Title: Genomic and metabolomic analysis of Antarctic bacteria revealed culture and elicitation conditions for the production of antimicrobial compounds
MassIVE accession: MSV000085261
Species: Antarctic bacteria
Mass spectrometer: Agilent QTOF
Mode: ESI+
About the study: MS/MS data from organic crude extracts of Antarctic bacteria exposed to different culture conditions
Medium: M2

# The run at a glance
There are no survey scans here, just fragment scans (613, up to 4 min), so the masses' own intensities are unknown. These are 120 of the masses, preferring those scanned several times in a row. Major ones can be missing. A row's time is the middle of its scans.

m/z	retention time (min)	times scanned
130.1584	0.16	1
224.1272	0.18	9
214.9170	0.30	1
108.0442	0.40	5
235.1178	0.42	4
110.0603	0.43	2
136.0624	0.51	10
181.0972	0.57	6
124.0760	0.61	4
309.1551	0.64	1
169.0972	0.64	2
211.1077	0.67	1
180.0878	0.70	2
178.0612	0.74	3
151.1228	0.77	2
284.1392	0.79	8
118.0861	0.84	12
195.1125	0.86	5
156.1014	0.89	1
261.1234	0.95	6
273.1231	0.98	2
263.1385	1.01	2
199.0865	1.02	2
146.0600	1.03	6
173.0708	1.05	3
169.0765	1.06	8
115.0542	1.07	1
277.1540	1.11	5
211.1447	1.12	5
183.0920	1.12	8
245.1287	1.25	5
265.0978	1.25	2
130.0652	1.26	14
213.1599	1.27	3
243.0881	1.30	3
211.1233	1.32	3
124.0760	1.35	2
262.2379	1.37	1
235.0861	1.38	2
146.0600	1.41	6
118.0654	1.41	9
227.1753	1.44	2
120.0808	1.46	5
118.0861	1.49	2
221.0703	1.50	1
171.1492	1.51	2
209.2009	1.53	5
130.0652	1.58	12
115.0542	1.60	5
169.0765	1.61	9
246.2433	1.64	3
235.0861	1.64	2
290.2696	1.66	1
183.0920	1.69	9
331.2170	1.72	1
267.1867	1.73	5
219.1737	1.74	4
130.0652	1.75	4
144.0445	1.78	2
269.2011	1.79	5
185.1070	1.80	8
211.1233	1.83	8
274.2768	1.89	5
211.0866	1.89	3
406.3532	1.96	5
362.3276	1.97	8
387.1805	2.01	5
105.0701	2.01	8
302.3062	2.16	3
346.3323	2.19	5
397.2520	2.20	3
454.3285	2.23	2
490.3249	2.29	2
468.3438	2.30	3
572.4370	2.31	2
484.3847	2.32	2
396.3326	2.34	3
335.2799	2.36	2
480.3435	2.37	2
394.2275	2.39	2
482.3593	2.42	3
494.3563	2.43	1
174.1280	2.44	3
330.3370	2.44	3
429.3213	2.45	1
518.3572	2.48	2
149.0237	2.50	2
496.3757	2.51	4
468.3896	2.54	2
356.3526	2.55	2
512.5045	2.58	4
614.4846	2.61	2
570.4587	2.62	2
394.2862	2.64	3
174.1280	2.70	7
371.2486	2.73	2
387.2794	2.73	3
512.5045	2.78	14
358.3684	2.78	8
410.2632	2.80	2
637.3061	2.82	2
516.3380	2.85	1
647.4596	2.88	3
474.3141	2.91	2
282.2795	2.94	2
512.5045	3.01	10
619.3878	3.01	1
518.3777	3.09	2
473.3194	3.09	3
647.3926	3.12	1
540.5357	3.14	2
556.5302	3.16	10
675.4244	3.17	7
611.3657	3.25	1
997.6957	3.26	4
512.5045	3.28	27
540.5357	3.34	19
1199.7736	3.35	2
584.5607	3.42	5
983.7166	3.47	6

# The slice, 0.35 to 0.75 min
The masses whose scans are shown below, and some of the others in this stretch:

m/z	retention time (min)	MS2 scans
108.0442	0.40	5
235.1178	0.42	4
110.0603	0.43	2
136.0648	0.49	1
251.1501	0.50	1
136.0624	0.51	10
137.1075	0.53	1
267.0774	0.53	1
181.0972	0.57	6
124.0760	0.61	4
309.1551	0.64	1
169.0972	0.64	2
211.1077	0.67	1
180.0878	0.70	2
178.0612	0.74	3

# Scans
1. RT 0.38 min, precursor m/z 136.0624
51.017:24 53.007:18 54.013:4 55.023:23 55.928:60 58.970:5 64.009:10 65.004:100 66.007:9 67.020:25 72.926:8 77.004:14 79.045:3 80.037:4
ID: Best ion formula, uncertain: C5H6N5+. This scan alone may not settle the call. Some main peaks are unassigned, so the spectrum may be mixed.

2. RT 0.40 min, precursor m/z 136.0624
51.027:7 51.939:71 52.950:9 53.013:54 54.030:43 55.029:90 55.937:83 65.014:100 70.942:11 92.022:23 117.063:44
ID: Composition C5H6N5+; not identified further. Some main peaks are unassigned, so the spectrum may be mixed.

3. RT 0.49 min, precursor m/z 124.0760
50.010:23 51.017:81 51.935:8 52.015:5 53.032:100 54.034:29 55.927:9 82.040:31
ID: Composition C7H10NO+; not identified further. Some main peaks are unassigned, so the spectrum may be mixed.

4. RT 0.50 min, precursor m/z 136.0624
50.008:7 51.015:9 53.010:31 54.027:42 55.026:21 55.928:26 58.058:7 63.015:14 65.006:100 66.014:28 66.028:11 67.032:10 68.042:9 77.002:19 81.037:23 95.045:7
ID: Best ion formula, uncertain: C5H6N5+. This scan alone may not settle the call. Some main peaks are unassigned, so the spectrum may be mixed.

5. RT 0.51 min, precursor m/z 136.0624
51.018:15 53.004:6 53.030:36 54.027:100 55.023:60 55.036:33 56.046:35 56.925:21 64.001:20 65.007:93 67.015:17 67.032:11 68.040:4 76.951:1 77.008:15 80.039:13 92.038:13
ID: Best ion formula, uncertain: C5H6N5+. This scan alone may not settle the call. Some main peaks are unassigned, so the spectrum may be mixed.

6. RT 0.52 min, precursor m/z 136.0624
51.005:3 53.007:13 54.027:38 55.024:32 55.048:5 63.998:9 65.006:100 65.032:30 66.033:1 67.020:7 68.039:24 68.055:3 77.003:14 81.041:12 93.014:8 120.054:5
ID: Best ion formula, uncertain: C5H6N5+. This scan alone may not settle the call. Some main peaks are unassigned, so the spectrum may be mixed.

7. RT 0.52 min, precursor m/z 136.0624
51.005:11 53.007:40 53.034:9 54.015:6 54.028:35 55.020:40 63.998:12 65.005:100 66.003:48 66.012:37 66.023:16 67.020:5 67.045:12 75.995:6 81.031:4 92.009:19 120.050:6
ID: Best ion formula, uncertain: C5H6N5+. This scan alone may not settle the call. Some main peaks are unassigned, so the spectrum may be mixed.

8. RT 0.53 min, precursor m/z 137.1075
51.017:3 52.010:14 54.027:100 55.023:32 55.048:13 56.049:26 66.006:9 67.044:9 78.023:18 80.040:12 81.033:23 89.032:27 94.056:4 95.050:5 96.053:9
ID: Composition C8H13N2+; not identified further. This scan alone may not settle the call. Some main peaks are unassigned, so the spectrum may be mixed.

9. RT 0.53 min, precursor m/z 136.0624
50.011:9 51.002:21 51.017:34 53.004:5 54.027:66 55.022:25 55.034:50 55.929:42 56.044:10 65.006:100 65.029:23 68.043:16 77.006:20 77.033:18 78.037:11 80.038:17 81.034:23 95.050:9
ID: Best ion formula, uncertain: C5H6N5+. This scan alone may not settle the call. Some main peaks are unassigned, so the spectrum may be mixed.

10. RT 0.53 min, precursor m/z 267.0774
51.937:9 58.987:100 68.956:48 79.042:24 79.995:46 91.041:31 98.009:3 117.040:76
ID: Best ion formula, uncertain: C15H11N2O3+. This scan alone may not settle the call. Some main peaks are unassigned, so the spectrum may be mixed.

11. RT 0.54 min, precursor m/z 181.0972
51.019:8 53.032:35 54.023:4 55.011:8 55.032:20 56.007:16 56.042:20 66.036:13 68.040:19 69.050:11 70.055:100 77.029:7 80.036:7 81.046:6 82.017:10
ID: Best ion formula, uncertain: C9H13N2O2+. This scan alone may not settle the call. Some main peaks are unassigned, so the spectrum may be mixed.

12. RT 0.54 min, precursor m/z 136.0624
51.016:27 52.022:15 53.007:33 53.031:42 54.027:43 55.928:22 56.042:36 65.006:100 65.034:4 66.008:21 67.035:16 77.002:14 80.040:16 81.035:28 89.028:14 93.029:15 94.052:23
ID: Best ion formula, uncertain: C5H6N5+. This scan alone may not settle the call. Some main peaks are unassigned, so the spectrum may be mixed.

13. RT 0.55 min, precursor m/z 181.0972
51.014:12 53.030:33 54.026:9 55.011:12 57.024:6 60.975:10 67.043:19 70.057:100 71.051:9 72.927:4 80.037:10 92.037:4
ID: Best ion formula, uncertain: C9H13N2O2+. Some main peaks are unassigned, so the spectrum may be mixed.

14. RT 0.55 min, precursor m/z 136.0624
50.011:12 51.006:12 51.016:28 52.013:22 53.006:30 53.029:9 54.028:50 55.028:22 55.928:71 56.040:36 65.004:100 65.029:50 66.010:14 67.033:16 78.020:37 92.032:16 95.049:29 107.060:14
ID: Best ion formula, uncertain: C5H6N5+. This scan alone may not settle the call. Some main peaks are unassigned, so the spectrum may be mixed.

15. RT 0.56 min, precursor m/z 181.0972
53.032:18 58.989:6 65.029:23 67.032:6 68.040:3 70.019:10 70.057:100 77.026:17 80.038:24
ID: Best ion formula, uncertain: C9H13N2O2+. This scan alone may not settle the call. Some main peaks are unassigned, so the spectrum may be mixed.

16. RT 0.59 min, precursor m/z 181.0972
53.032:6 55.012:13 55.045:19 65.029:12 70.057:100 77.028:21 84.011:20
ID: Best ion formula, uncertain: C9H13N2O2+. This scan alone may not settle the call. Some main peaks are unassigned, so the spectrum may be mixed.

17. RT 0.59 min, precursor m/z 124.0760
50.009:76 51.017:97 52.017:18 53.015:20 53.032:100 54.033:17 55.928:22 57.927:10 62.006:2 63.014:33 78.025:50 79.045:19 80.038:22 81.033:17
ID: Ion C7H10NO+, likely [M+H]+ of C7H9NO; structure open. Some main peaks are unassigned, so the spectrum may be mixed.

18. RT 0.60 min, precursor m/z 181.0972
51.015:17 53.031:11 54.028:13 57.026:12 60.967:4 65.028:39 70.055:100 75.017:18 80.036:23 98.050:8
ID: Composition C9H13N2O2+; not identified further. This scan alone may not settle the call. Some main peaks are unassigned, so the spectrum may be mixed.

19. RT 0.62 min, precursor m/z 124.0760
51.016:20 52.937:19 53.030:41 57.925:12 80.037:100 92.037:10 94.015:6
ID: Composition C7H10NO+; not identified further. Some main peaks are unassigned, so the spectrum may be mixed.

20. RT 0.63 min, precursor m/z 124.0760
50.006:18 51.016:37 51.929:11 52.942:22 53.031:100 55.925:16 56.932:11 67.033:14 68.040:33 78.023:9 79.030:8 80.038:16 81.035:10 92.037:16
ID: Composition C7H10NO+; not identified further. Some main peaks are unassigned, so the spectrum may be mixed.

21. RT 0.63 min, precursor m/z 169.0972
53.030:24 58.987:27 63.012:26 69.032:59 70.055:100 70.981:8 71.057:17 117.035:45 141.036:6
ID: Best ion formula, uncertain: C8H13N2O2+. This scan alone may not settle the call. Some main peaks are unassigned, so the spectrum may be mixed.

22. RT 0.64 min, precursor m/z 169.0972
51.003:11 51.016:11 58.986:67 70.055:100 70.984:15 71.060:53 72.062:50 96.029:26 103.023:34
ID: Best ion formula, uncertain: C8H13N2O2+. This scan alone may not settle the call. Some main peaks are unassigned, so the spectrum may be mixed.

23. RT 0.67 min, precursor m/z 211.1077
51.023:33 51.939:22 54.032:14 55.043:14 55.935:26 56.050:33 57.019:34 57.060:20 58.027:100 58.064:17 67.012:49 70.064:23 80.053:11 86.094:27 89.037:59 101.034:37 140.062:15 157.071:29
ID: Best ion formula, uncertain: C10H15N2O3+. This scan alone may not settle the call.
Fragment ions:
- 51.023 = C4H3+
- 54.032 = C3H4N+
- 56.050 = C3H6N+
- 58.027 = C2H4NO+
- 58.064 = C3H8N+
- 70.064 = C4H8N+
- 89.037 = C7H5+
- 101.034 = C3H5N2O2+

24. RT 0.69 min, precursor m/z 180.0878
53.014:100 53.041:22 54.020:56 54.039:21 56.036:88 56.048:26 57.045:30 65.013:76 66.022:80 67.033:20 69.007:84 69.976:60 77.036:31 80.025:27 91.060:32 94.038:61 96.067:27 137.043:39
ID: Ion C7H10N5O+, likely [M+H]+ of C7H9N5O; structure open. This scan alone may not settle the call.
Fragment ions:
- 53.014 = C2HN2+
- 56.048 = C3H6N+
- 57.045 = C2H5N2+
- 65.013 = C3HN2+
- 69.007 = C2HN2O+
- 94.038 = C4H4N3+ (loss of C3H6N2O)
Possible structures (probability):
- 7-Ethyl-guanine, CC[n+]1c[nH]c2nc(N)[nH]c(=O)c21 as [M+H]+, p=11%
- CN(C)c1nc2nc[nH]c2c(=O)[nH]1 as [M+H]+, p=9%
- N2-Ethyl-guanine, CCNc1nc2nc[nH]c2c(=O)[nH]1 as [M+H]+, p=3%
- 2-amino-9-ethyl-1,7-dihydropurin-9-ium-6-one, CC[n+]1c[nH]c2c(=O)[nH]c(N)nc21 as [M+H]+, p=3%
- other, p=74%

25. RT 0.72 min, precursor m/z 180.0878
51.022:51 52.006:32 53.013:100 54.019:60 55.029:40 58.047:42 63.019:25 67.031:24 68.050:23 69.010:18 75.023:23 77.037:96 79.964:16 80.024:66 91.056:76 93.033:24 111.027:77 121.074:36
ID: Ion C7H10N5O+, likely [M+H]+ of C7H9N5O; structure open. This scan alone may not settle the call.
Fragment ions:
- 51.022 = C4H3+
- 53.013 = C2HN2+
- 55.029 = C2H3N2+
- 68.050 = C4H6N+
- 80.024 = C3H2N3+
Possible structures (probability):
- 7-Ethyl-guanine, CC[n+]1c[nH]c2nc(N)[nH]c(=O)c21 as [M+H]+, p=11%
- CN(C)c1nc2nc[nH]c2c(=O)[nH]1 as [M+H]+, p=9%
- N2-Ethyl-guanine, CCNc1nc2nc[nH]c2c(=O)[nH]1 as [M+H]+, p=3%
- 2-amino-9-ethyl-1,7-dihydropurin-9-ium-6-one, CC[n+]1c[nH]c2c(=O)[nH]c(N)nc21 as [M+H]+, p=3%
- other, p=74%

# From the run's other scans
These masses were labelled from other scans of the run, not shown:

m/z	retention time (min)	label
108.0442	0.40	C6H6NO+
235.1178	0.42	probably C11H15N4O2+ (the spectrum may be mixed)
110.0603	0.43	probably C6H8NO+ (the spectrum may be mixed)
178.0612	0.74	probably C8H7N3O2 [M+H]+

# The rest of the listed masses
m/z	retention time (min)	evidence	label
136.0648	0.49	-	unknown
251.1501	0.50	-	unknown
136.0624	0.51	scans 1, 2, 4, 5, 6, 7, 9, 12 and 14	tentatively C5H6N5+ (the spectrum may be mixed)
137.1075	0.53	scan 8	probably C8H13N2+ (the spectrum may be mixed)
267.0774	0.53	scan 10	tentatively C15H11N2O3+ (the spectrum may be mixed)
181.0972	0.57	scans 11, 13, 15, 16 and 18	tentatively C9H13N2O2+ (the spectrum may be mixed)
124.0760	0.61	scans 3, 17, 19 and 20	probably C7H9NO [M+H]+ (the spectrum may be mixed)
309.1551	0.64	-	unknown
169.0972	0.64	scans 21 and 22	tentatively C8H13N2O2+ (the spectrum may be mixed)
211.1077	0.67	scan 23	tentatively C10H15N2O3+
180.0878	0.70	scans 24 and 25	probably C7H9N5O [M+H]+